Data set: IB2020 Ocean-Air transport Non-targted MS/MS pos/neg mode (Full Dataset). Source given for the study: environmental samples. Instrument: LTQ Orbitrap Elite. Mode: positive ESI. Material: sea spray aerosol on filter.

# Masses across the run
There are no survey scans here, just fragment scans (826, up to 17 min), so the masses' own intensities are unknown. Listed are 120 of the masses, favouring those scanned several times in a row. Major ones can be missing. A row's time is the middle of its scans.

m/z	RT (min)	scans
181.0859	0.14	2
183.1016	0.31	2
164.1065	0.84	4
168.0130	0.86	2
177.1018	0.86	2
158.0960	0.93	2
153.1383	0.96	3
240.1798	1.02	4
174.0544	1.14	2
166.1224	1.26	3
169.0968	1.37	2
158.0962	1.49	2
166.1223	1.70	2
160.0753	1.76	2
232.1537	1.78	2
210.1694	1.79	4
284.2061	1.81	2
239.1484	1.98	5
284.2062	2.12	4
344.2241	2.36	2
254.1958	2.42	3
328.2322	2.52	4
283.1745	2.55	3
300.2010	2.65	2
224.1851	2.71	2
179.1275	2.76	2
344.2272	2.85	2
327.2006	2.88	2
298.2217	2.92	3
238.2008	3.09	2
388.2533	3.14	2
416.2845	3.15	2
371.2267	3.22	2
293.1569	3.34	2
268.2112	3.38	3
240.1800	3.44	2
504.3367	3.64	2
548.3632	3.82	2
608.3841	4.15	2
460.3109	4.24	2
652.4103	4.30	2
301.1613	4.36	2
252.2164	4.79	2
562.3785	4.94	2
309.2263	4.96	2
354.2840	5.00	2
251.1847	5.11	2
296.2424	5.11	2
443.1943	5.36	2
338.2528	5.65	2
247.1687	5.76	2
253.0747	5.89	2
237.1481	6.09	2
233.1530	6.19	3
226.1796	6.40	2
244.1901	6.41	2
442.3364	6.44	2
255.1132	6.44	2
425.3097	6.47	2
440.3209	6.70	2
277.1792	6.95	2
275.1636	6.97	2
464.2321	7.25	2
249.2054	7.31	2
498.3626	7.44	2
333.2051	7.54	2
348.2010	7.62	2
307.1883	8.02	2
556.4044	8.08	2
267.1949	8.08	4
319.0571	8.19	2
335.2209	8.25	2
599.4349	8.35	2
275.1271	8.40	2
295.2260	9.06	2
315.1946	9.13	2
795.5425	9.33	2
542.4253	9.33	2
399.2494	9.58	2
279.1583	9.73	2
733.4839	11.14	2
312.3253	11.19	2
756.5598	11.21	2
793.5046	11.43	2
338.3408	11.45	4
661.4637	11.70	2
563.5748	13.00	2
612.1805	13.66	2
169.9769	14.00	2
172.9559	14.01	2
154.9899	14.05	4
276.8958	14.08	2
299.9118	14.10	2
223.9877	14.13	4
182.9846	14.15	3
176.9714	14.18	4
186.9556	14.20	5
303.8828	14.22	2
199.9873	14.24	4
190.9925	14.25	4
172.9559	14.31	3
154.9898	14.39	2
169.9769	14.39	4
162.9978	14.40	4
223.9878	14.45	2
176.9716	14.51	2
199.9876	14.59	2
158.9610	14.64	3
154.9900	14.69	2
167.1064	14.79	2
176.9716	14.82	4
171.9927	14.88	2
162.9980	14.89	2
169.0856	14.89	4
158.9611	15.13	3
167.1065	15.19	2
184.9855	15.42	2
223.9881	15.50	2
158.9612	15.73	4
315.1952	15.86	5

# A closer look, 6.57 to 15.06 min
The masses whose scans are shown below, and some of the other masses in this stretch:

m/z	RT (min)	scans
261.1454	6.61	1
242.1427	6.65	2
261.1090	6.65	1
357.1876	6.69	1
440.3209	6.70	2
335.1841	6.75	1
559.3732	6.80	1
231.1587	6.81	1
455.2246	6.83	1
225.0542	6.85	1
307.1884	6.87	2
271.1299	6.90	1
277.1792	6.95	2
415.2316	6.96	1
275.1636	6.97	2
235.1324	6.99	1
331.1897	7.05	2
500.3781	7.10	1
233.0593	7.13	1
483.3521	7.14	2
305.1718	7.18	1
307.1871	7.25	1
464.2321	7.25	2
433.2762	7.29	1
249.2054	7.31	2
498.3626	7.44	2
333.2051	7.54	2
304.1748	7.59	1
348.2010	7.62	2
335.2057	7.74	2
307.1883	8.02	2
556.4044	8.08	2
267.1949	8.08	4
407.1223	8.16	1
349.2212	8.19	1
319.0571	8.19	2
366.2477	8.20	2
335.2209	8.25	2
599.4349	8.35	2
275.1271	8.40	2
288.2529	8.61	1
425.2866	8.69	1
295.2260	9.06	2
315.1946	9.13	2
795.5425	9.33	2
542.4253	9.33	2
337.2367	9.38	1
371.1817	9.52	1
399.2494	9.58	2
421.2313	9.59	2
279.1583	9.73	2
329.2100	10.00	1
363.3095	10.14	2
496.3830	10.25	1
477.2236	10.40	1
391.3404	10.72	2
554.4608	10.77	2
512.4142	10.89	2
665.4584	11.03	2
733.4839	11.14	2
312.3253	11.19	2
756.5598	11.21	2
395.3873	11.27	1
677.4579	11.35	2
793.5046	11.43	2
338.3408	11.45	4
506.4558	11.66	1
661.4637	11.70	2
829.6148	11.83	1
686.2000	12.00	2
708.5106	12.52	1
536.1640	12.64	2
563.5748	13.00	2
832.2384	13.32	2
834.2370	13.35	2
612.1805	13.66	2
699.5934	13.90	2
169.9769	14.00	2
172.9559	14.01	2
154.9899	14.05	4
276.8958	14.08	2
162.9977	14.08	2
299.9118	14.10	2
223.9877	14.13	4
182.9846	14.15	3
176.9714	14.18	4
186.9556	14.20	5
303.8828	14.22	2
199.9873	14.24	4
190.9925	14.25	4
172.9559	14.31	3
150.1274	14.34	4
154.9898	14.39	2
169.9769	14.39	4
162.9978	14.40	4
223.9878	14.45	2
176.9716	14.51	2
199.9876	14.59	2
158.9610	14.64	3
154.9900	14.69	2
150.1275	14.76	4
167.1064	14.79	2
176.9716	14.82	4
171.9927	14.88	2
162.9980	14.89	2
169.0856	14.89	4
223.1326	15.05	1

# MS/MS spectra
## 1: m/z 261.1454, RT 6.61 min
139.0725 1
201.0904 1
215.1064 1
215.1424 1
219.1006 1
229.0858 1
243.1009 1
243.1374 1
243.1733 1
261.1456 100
Ion formula probably C14H22NaO3+.

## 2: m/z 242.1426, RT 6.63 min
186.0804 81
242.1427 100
[M+H]+ of C10H19N5S: Terbutryn, CCNc1nc(NC(C)(C)C)nc(SC)n1.
Ranked candidates for C10H19N5S [M+H]+:
- 0.94 Terbutryn, CCNc1nc(NC(C)(C)C)nc(SC)n1
- 0.06 something else
Annotated peaks:
- 186.0804 C6H12N5S+ (*Nc1nc(NCC)nc(SC)n1)
- 242.1427 C10H20N5S+ precursor

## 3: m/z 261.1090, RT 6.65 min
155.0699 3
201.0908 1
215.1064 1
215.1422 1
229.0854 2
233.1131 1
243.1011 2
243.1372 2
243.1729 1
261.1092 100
Ion formula probably C13H18NaO4+. This scan alone may not settle the call.

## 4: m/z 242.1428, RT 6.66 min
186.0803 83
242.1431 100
[M+H]+ of C10H19N5S: Terbutryn, CCNc1nc(NC(C)(C)C)nc(SC)n1. Class: Triazines.
Ranked candidates for C10H19N5S [M+H]+:
- 0.94 Terbutryn, CCNc1nc(NC(C)(C)C)nc(SC)n1
- 0.06 something else
Annotated peaks:
- 186.0803 C6H12N5S+ (*Nc1nc(NCC)nc(SC)n1)
- 242.1431 C10H20N5S+ precursor

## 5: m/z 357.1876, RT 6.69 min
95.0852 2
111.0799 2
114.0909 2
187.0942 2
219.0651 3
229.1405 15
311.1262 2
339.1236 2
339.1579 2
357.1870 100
Ion formula probably C16H30NaO7+.
Annotated peaks:
- 95.0852 C7H11+
- 111.0799 C7H11O+
- 187.0942 C7H16NaO4+
- 229.1405 C10H22NaO4+
- 357.1870 C16H30NaO7+ precursor

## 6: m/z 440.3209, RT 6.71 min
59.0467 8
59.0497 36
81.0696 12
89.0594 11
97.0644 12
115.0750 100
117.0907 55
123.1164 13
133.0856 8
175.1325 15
C21H46NO8+; most likely C21H42O8 as [M+NH4]+. No structure assigned. Class: Organooxygen compounds.
Ranked candidates for C21H42O8 [M+NH4]+:
- 0.13 CC(O)COC(C)COC(C)COC(C)COC(C)COC(C)COCC1CO1 (in silico)
- 0.87 something else
Annotated peaks:
- 59.0497 C3H7O+
- 81.0696 C6H9+
- 89.0594 C4H9O2+
- 97.0644 C6H9O+
- 115.0750 C6H11O2+
- 117.0907 C6H13O2+
- 123.1164 C9H15+
- 133.0856 C6H13O3+
- 175.1325 C9H19O3+

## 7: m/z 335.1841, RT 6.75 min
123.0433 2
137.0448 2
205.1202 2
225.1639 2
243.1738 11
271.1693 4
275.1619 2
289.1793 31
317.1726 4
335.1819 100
Tentative formulas, best first: C19H27O5+ 0.93. The first would be C19H26O5 as [M+H]+. Under C19H27O5+: fragments: 289.1793 C18H25O3+, 271.1693 C18H23O2+, 243.1738 C17H23O+, 225.1639 C17H21+, 137.0448 C4H9O5+, 123.0433 C7H7O2+. Losses from the precursor: H2O to 317.1726, CH2O2 to 289.1793.

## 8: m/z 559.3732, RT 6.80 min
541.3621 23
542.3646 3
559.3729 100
Ion formula probably C32H51N2O6+.
Ranked candidates for C32H50N2O6 [M+H]+:
- 0.12 CC1CC(C)CC(C)C(O)C(C#N)=CC=CCC(C2CCCC2C(=O)N2CCOCC2)OC(=O)CC(O)C(C)C1
- 0.04 CC1(C)CC(C(CC(=O)O)NC(=O)CON=C2C=C3CCC4C(CCC5(C)C4CCC5(C)O)C3(C)CC2)CCO1
- 0.84 something else
Annotated peaks:
- 541.3621 C32H49N2O5+ loss of H2O
- 559.3729 C32H51N2O6+ precursor

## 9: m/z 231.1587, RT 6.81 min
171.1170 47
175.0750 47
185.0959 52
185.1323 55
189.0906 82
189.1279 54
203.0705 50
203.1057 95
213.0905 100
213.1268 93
Unassigned.

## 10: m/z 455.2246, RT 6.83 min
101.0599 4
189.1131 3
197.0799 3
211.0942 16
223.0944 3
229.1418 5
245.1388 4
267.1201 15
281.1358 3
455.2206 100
By mass alone: 101.0599 C5H9O2+.

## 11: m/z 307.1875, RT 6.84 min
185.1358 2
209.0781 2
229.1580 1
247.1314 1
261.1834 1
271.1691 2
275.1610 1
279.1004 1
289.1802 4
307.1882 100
Ion formula probably C16H28NaO4+. This scan alone may not settle the call.

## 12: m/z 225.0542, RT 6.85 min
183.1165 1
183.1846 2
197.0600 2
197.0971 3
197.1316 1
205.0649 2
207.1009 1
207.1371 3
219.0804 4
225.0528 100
Losses from the precursor: CO to 197.0600.

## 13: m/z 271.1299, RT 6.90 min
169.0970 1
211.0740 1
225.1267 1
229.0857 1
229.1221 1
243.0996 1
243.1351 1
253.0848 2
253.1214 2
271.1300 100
Ion formula C15H20NaO3+; adduct and structure open. This ion alone may not settle the call.

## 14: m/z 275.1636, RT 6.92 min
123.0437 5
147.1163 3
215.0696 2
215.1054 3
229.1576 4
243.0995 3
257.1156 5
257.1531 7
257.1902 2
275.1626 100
Ion formula C17H23O3+; adduct and structure open.
Ranked candidates for C17H22O3 [M+H]+:
- 0.37 Podocarpic acid, CC1(C(=O)O)CCCC2(C)c3cc(O)ccc3CCC12
- 0.06 Cc1cc(O)c2c(c1)OC1(C)CCC3C1C2OC3(C)C
- 0.57 something else
Annotated peaks:
- 123.0437 C7H7O2+
- 147.1163 C11H15+
- 215.1054 C14H15O2+ loss of C3H8O
- 229.1576 C16H21O+ loss of CH2O2
- 257.1531 C17H21O2+ loss of H2O
- 275.1626 C17H23O3+ precursor

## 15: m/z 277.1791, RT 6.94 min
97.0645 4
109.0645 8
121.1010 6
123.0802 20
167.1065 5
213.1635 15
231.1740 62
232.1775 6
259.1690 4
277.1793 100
Tentatively 13-Keto-8(14)-Podocarpen-18-oic acid, CC1(C(=O)O)CCCC2(C)C3CCC(=O)C=C3CCC12 (C17H24O3, [M+H]+).
Ranked candidates for C17H24O3 [M+H]+:
- 0.60 13-Keto-8(14)-Podocarpen-18-oic acid, CC1(C(=O)O)CCCC2(C)C3CCC(=O)C=C3CCC12
- 0.04 CC1(C(=O)O)CCC2C(CCC3=CC(=O)CCC32C)C1
- 0.03 CC(C)=C1CC(C)(C(=O)O)C23CCCC12CC(=O)CC3
- 0.33 something else
Annotated peaks:
- 97.0645 C6H9O+
- 109.0645 C7H9O+
- 121.1010 C9H13+
- 123.0802 C8H11O+
- 167.1065 C10H15O2+
- 213.1635 C16H21+ loss of CH2O2 + H2O
- 231.1740 C16H23O+ loss of CH2O2
- 259.1690 C17H23O2+ loss of H2O
- 277.1793 C17H25O3+ precursor

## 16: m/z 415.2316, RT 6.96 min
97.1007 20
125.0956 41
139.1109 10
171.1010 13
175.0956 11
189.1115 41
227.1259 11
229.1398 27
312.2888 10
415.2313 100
C21H35O8+; most likely C21H34O8 as [M+H]+. No structure assigned.
Annotated peaks:
- 97.1007 C7H13+
- 125.0956 C8H13O+
- 139.1109 C9H15O+
- 171.1010 C9H15O3+
- 175.0956 C8H15O4+
- 189.1115 C9H17O4+
- 415.2313 C21H35O8+ precursor

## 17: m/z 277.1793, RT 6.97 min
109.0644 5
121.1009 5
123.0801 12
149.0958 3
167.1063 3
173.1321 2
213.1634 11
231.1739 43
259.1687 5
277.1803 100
Level 3: related to the [M+H]+ ion of Steviol, C=C1CC23CCC4C(C)(C(=O)O)CCCC4(C)C2CCC1(O)C3, with -C3H6 (-42.0470 Da). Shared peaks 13, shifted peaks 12. So [M+H]+ of C17H24O3. The scaffold is a hypothesis.
Annotated peaks:
- 121.1009 C9H13+
- 123.0801 C8H11O+
- 149.0958 C10H13O+
- 173.1321 C13H17+
- 213.1634 C16H21+ loss of CH2O2 + H2O
- 231.1739 C16H23O+ loss of CH2O2
- 259.1687 C17H23O2+ loss of H2O
- 277.1803 C17H25O3+ precursor

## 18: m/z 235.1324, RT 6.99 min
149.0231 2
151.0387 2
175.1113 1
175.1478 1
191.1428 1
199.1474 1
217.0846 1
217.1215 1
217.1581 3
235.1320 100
Ion formula C14H19O3+; adduct and structure open.
Annotated peaks:
- 149.0231 C8H5O3+ loss of C6H14
- 151.0387 C8H7O3+ loss of C6H12
- 175.1113 C12H15O+ loss of C2H4O2
- 191.1428 C13H19O+ loss of CO2
- 217.1215 C14H17O2+ loss of H2O
- 235.1320 C14H19O3+ precursor

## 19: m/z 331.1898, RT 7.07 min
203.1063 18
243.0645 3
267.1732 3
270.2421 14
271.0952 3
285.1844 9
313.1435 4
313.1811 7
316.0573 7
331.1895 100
C20H27O4+; most likely C20H26O4 as [M+H]+. No structure assigned.

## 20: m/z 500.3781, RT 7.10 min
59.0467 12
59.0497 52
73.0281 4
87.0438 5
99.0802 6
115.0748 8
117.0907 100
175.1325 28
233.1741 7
Likely PPG (8), CC(O)COC(C)COC(C)COC(C)COC(C)COC(C)COC(C)COC(C)CO (C24H50O9, [M+NH4]+).
Ranked candidates for C24H50O9 [M+NH4]+:
- 0.84 PPG (8), CC(O)COC(C)COC(C)COC(C)COC(C)COC(C)COC(C)COC(C)CO
- 0.16 something else
Annotated peaks:
- 59.0497 C3H7O+
- 73.0281 C3H5O2+
- 87.0438 C4H7O2+
- 99.0802 C6H11O+
- 115.0748 C6H11O2+
- 117.0907 C6H13O2+
- 175.1325 C9H19O3+
- 233.1741 C12H25O4+

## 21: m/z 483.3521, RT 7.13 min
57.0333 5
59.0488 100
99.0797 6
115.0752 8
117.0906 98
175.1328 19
Comes out with scan 20, and the two masses fit one molecule, C24H50O9, as [M+NH4]+ there and [M+H]+ here. Putatively PPG (8) (C24H50O9, [M+H]+): CC(O)COC(C)COC(C)COC(C)COC(C)COC(C)COC(C)COC(C)CO.
Annotated peaks:
- 57.0333 C3H5O+
- 59.0488 C3H7O+
- 99.0797 C6H11O+
- 115.0752 C6H11O2+
- 117.0906 C6H13O2+
- 175.1328 C9H19O3+

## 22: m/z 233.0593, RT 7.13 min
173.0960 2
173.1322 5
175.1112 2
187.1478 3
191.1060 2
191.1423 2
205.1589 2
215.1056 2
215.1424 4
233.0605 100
Unassigned.

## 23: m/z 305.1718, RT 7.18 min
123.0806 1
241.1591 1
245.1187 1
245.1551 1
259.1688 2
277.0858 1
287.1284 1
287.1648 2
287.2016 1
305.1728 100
Ion formula C16H26NaO4+; adduct and structure open. This ion alone may not settle the call.

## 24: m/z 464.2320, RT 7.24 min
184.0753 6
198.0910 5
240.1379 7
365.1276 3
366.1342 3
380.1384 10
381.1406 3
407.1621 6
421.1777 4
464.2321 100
Tentative formulas, best first: C30H30N3O2+ 0.71. The first would be C30H29N3O2 as [M+H]+. Under C30H30N3O2+: peaks explained: 380.1384 C24H18N3O2+, 365.1276 C24H17N2O2+, 240.1379 C16H18NO+, 198.0910 C13H12NO+, 184.0753 C12H10NO+.

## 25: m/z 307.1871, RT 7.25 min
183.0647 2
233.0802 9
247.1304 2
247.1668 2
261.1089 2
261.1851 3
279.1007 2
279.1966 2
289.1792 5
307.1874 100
Ion formula probably C16H28NaO4+. This ion alone may not settle the call.

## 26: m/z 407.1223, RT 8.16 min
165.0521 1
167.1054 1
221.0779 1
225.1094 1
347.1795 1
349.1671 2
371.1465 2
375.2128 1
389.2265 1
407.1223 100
Losses from the precursor: HCl to 371.1465.

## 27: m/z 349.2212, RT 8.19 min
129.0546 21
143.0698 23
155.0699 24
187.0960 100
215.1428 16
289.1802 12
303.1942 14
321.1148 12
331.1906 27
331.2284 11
Ion formula C17H33O7+; adduct and structure open. This ion alone may not settle the call.
Annotated peaks:
- 129.0546 C6H9O3+
- 143.0698 C7H11O3+
- 155.0699 C8H11O3+
- 187.0960 C9H15O4+
- 215.1428 C15H19O+

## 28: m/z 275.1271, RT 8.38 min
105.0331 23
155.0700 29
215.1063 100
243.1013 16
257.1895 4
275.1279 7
Ion formula C16H19O4+; adduct and structure open.
Annotated peaks:
- 105.0331 C7H5O+
- 155.0700 C8H11O3+
- 215.1063 C14H15O2+ loss of C2H4O2
- 243.1013 C15H15O3+ loss of CH4O
- 275.1279 C16H19O4+ precursor

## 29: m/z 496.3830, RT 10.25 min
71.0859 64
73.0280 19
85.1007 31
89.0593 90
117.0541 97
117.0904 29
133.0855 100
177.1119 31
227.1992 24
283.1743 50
Ion formula probably C25H54NO8+.
Annotated peaks:
- 71.0859 C5H11+
- 73.0280 C3H5O2+
- 85.1007 C6H13+
- 89.0593 C4H9O2+
- 117.0541 C5H9O3+
- 117.0904 C6H13O2+
- 133.0855 C6H13O3+
- 177.1119 C8H17O4+
- 227.1992 C14H27O2+
- 283.1743 C12H27O7+

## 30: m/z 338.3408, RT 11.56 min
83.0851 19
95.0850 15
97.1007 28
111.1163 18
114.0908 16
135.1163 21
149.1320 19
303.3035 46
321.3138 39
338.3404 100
Lipid FA 22:1 amide (C22H43NO, [M+H]+), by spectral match.
Annotated peaks:
- 83.0851 C6H11+
- 95.0850 C7H11+
- 97.1007 C7H13+
- 111.1163 C8H15+
- 114.0908 C6H12NO+
- 135.1163 C10H15+
- 149.1320 C11H17+
- 303.3035 C22H39+ loss of H2O + NH3
- 321.3138 C22H41O+ loss of NH3
- 338.3404 C22H44NO+ precursor

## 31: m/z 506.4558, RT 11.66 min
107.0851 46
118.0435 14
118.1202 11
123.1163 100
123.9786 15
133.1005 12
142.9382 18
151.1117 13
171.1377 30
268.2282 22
Ion formula probably C32H60NO3+.
Annotated peaks:
- 107.0851 C8H11+
- 123.1163 C9H15+
- 133.1005 C10H13+
- 151.1117 C10H15O+
- 171.1377 C10H19O2+

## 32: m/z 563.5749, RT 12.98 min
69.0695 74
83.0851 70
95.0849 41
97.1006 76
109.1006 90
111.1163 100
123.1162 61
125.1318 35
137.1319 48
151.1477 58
Ion formula probably C38H75O2+.
Annotated peaks:
- 69.0695 C5H9+
- 83.0851 C6H11+
- 95.0849 C7H11+
- 97.1006 C7H13+
- 109.1006 C8H13+
- 111.1163 C8H15+
- 123.1162 C9H15+
- 125.1318 C9H17+
- 137.1319 C10H17+
- 151.1477 C11H19+

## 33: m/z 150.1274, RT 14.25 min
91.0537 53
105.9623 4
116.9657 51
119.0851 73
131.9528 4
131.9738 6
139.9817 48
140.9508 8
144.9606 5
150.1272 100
Ion formula C10H16N+; adduct and structure open.
Annotated peaks:
- 91.0537 C7H7+ loss of C3H9N
- 119.0851 C9H11+ loss of CH5N
- 150.1272 C10H16N+ precursor

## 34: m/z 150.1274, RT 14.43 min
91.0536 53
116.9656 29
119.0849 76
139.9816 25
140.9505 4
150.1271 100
Ion formula C10H16N+; adduct and structure open.
Annotated peaks:
- 91.0536 C7H7+ loss of C3H9N
- 119.0849 C9H11+ loss of CH5N
- 150.1271 C10H16N+ precursor

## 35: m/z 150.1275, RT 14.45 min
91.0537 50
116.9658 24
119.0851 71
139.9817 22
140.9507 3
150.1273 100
Ion formula C10H16N+; adduct and structure open. Class: Benzene and substituted derivatives.
Annotated peaks:
- 91.0537 C7H7+ loss of C3H9N
- 119.0851 C9H11+ loss of CH5N
- 150.1273 C10H16N+ precursor

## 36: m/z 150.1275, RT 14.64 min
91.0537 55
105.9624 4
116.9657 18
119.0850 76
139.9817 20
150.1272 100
Ion formula C10H16N+; adduct and structure open.
Annotated peaks:
- 91.0537 C7H7+ loss of C3H9N
- 119.0850 C9H11+ loss of CH5N
- 150.1272 C10H16N+ precursor

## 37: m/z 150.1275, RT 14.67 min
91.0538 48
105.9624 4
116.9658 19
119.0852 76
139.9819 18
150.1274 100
Ion formula C10H16N+; adduct and structure open.
Annotated peaks:
- 91.0538 C7H7+ loss of C3H9N
- 119.0852 C9H11+ loss of CH5N
- 150.1274 C10H16N+ precursor

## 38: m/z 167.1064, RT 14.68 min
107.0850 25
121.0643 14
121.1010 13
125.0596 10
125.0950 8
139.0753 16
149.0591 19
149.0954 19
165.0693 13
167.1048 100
C10H15O2+; most likely C10H14O2 as [M+H]+. No structure assigned.
Ranked candidates for C10H14O2 [M+H]+:
- 0.06 Camphorquinone, CC12CCC(C(=O)C1=O)C2(C)C
- 0.04 Oxocamphor, CC1(C)C2CCC1(C=O)C(=O)C2
- 0.04 C=C(C)C1CC(=O)C2(C)OC2C1
- 0.03 6a-hydroxy-3,6-dimethyl-1,3,3a,4-tetrahydropentalen-2-one, CC1=CCC2C(C)C(=O)CC12O
- 0.83 something else
Annotated peaks:
- 107.0850 C8H11+ loss of C2H4O2
- 121.0643 C8H9O+ loss of C2H6O
- 121.1010 C9H13+ loss of CH2O2
- 125.0596 C7H9O2+ loss of C3H6
- 125.0950 C8H13O+ loss of C2H2O
- 139.0753 C8H11O2+ loss of C2H4
- 149.0954 C10H13O+ loss of H2O
- 167.1048 C10H15O2+ precursor

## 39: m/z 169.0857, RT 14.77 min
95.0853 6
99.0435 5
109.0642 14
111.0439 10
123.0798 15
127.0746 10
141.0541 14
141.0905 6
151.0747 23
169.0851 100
C9H13O3+; most likely C9H12O3 as [M+H]+. No structure assigned.
Ranked candidates for C9H12O3 [M+H]+:
- 0.11 3-methyl-2-(3-oxobutyl)-2H-furan-5-one, CC(=O)CCC1OC(=O)C=C1C
- 0.04 3,5-dimethyl-5-(2-oxopropyl)furan-2-one, CC(=O)CC1(C)C=C(C)C(=O)O1
- 0.03 8-oxaspiro[4.5]decane-7,9-dione, O=C1CC2(CCCC2)CC(=O)O1
- 0.82 something else
Annotated peaks:
- 95.0853 C7H11+ loss of C2H2O3
- 99.0435 C5H7O2+ loss of C4H6O
- 109.0642 C7H9O+ loss of C2H4O2
- 111.0439 C6H7O2+ loss of C3H6O
- 123.0798 C8H11O+ loss of CH2O2
- 127.0746 C7H11O2+ loss of C2H2O
- 141.0541 C7H9O3+ loss of C2H4
- 141.0905 C8H13O2+ loss of CO
- 151.0747 C9H11O2+ loss of H2O
- 169.0851 C9H13O3+ precursor

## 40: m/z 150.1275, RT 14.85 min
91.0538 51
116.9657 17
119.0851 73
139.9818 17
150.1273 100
Ion formula C10H16N+; adduct and structure open.
Annotated peaks:
- 91.0538 C7H7+ loss of C3H9N
- 119.0851 C9H11+ loss of CH5N
- 150.1273 C10H16N+ precursor

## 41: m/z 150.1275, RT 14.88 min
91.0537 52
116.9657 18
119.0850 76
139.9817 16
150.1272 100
Ion formula C10H16N+; adduct and structure open.
Annotated peaks:
- 91.0537 C7H7+ loss of C3H9N
- 119.0850 C9H11+ loss of CH5N
- 150.1272 C10H16N+ precursor

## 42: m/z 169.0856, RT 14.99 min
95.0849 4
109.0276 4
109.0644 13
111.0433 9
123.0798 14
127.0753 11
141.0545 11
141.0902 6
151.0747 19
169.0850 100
C9H13O3+; most likely C9H12O3 as [M+H]+. No structure assigned.
Ranked candidates for C9H12O3 [M+H]+:
- 0.11 3-methyl-2-(3-oxobutyl)-2H-furan-5-one, CC(=O)CCC1OC(=O)C=C1C
- 0.04 3,5-dimethyl-5-(2-oxopropyl)furan-2-one, CC(=O)CC1(C)C=C(C)C(=O)O1
- 0.03 8-oxaspiro[4.5]decane-7,9-dione, O=C1CC2(CCCC2)CC(=O)O1
- 0.82 something else
Annotated peaks:
- 95.0849 C7H11+ loss of C2H2O3
- 109.0276 C6H5O2+ loss of C3H8O
- 109.0644 C7H9O+ loss of C2H4O2
- 111.0433 C6H7O2+ loss of C3H6O
- 123.0798 C8H11O+ loss of CH2O2
- 127.0753 C7H11O2+ loss of C2H2O
- 141.0545 C7H9O3+ loss of C2H4
- 141.0902 C8H13O2+ loss of CO
- 151.0747 C9H11O2+ loss of H2O
- 169.0850 C9H13O3+ precursor

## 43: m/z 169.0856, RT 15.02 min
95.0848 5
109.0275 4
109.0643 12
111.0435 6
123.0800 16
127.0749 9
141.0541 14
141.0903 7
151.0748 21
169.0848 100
C9H13O3+; most likely C9H12O3 as [M+H]+. No structure assigned.
Ranked candidates for C9H12O3 [M+H]+:
- 0.11 3-methyl-2-(3-oxobutyl)-2H-furan-5-one, CC(=O)CCC1OC(=O)C=C1C
- 0.04 3,5-dimethyl-5-(2-oxopropyl)furan-2-one, CC(=O)CC1(C)C=C(C)C(=O)O1
- 0.03 8-oxaspiro[4.5]decane-7,9-dione, O=C1CC2(CCCC2)CC(=O)O1
- 0.82 something else
Annotated peaks:
- 95.0848 C7H11+ loss of C2H2O3
- 109.0275 C6H5O2+ loss of C3H8O
- 109.0643 C7H9O+ loss of C2H4O2
- 111.0435 C6H7O2+ loss of C3H6O
- 123.0800 C8H11O+ loss of CH2O2
- 127.0749 C7H11O2+ loss of C2H2O
- 141.0541 C7H9O3+ loss of C2H4
- 141.0903 C8H13O2+ loss of CO
- 151.0748 C9H11O2+ loss of H2O
- 169.0848 C9H13O3+ precursor

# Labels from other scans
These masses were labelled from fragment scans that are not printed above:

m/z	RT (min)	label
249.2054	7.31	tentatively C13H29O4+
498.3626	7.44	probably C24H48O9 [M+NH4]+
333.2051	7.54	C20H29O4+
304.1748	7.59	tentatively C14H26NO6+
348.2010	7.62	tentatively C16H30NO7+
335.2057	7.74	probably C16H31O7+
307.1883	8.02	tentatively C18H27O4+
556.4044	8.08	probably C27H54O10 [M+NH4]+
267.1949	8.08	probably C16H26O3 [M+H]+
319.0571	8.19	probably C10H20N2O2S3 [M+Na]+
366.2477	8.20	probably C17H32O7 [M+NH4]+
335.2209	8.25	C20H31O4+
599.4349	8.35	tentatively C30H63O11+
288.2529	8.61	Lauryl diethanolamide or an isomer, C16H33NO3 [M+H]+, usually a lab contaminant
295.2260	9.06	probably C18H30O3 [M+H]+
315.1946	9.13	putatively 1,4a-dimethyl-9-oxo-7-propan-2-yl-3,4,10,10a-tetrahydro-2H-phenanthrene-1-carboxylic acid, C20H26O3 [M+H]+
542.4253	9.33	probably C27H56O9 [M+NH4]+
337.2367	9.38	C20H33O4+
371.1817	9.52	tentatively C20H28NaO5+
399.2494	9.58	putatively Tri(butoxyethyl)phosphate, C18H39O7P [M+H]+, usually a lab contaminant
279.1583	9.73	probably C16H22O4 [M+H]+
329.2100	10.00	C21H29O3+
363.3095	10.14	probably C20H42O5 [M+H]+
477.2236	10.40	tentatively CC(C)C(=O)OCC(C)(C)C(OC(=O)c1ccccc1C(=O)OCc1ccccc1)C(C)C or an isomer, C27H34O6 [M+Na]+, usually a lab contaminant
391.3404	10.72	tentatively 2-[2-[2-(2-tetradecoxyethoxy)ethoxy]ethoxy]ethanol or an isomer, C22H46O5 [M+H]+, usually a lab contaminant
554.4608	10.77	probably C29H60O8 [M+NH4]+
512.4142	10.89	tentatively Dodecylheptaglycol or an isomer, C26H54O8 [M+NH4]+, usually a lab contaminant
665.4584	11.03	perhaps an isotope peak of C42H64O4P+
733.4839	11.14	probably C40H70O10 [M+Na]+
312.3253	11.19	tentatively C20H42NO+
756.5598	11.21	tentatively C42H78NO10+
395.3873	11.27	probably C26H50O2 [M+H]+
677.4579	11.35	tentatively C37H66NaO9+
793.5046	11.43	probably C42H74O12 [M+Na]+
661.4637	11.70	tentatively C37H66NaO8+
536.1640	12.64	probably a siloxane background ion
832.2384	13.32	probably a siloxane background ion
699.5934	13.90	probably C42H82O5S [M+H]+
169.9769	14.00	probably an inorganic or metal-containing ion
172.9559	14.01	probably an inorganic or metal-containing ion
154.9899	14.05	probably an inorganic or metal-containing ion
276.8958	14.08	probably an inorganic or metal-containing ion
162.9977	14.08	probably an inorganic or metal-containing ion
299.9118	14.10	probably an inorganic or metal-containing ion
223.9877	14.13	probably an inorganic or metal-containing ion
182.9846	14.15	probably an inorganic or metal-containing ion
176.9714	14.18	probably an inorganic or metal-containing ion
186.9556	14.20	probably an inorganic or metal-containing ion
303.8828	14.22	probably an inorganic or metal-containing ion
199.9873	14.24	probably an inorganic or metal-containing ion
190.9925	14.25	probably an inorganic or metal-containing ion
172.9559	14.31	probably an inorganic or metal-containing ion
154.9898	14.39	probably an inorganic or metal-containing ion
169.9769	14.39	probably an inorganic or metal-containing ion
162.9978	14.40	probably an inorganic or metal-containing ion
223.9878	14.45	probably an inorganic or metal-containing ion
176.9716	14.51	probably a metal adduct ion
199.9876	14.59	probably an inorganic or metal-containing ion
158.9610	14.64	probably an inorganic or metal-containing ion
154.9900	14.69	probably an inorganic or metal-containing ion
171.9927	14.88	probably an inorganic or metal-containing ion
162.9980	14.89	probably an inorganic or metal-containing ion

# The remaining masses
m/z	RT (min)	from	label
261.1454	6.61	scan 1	tentatively C14H22NaO3+
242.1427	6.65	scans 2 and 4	Terbutryn, C10H19N5S [M+H]+
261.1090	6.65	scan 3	tentatively C13H18NaO4+
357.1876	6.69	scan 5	tentatively C16H30NaO7+
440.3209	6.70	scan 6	probably C21H42O8 [M+NH4]+
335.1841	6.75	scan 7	unknown
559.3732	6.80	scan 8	tentatively C32H51N2O6+
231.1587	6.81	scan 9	unknown
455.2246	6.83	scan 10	unknown
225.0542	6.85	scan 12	unknown
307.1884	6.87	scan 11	tentatively C16H28NaO4+
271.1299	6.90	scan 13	probably C15H20NaO3+
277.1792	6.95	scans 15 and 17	tentatively 13-Keto-8(14)-Podocarpen-18-oic acid, C17H24O3 [M+H]+
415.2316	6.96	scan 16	probably C21H34O8 [M+H]+
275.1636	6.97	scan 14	C17H23O3+
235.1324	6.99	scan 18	C14H19O3+
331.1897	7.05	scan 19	probably C20H26O4 [M+H]+
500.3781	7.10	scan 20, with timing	probably [M+NH4]+ of the molecule that gives 483.3521 (putatively PPG (8)), usually a lab contaminant
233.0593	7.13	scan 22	unknown
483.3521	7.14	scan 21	putatively PPG (8), C24H50O9 [M+H]+, usually a lab contaminant
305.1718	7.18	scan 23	probably C16H26NaO4+
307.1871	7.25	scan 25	tentatively C16H28NaO4+
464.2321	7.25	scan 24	unknown
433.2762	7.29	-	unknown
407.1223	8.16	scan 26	unknown
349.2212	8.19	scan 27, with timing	probably [M+H]+ of the molecule that gives 366.2477 (C17H32O7)
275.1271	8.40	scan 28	C16H19O4+
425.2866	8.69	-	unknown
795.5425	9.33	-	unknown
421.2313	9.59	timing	probably [M+Na]+ of the molecule that gives 399.2494 (putatively Tri(butoxyethyl)phosphate), usually a lab contaminant
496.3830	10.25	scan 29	tentatively C25H54NO8+
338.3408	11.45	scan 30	putatively FA 22:1 amide, C22H43NO [M+H]+, usually a lab contaminant
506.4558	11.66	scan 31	tentatively C32H60NO3+
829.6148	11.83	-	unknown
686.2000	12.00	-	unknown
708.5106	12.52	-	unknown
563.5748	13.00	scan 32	tentatively C38H75O2+
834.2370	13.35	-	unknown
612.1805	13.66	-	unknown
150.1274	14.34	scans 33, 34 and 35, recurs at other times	C10H16N+ (perhaps background, or a peak's tail)
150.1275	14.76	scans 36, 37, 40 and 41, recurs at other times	C10H16N+ (perhaps background, or a peak's tail)
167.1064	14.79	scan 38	probably C10H14O2 [M+H]+
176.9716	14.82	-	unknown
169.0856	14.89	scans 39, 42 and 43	probably C9H12O3 [M+H]+
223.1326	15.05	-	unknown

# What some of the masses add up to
- At 7.14 min, 2 masses probably come from one molecule, putatively PPG (8) (C24H50O9), usually a lab contaminant: 483.3521 [M+H]+ and 500.3781 [M+NH4]+.
- At 8.20 min, 2 masses probably come from one molecule, C17H32O7: 366.2477 [M+NH4]+ and 349.2212 [M+H]+.
- At 9.58 min, 2 masses probably come from one molecule, putatively Tri(butoxyethyl)phosphate (C18H39O7P), usually a lab contaminant: 399.2494 [M+H]+ and 421.2313 [M+Na]+.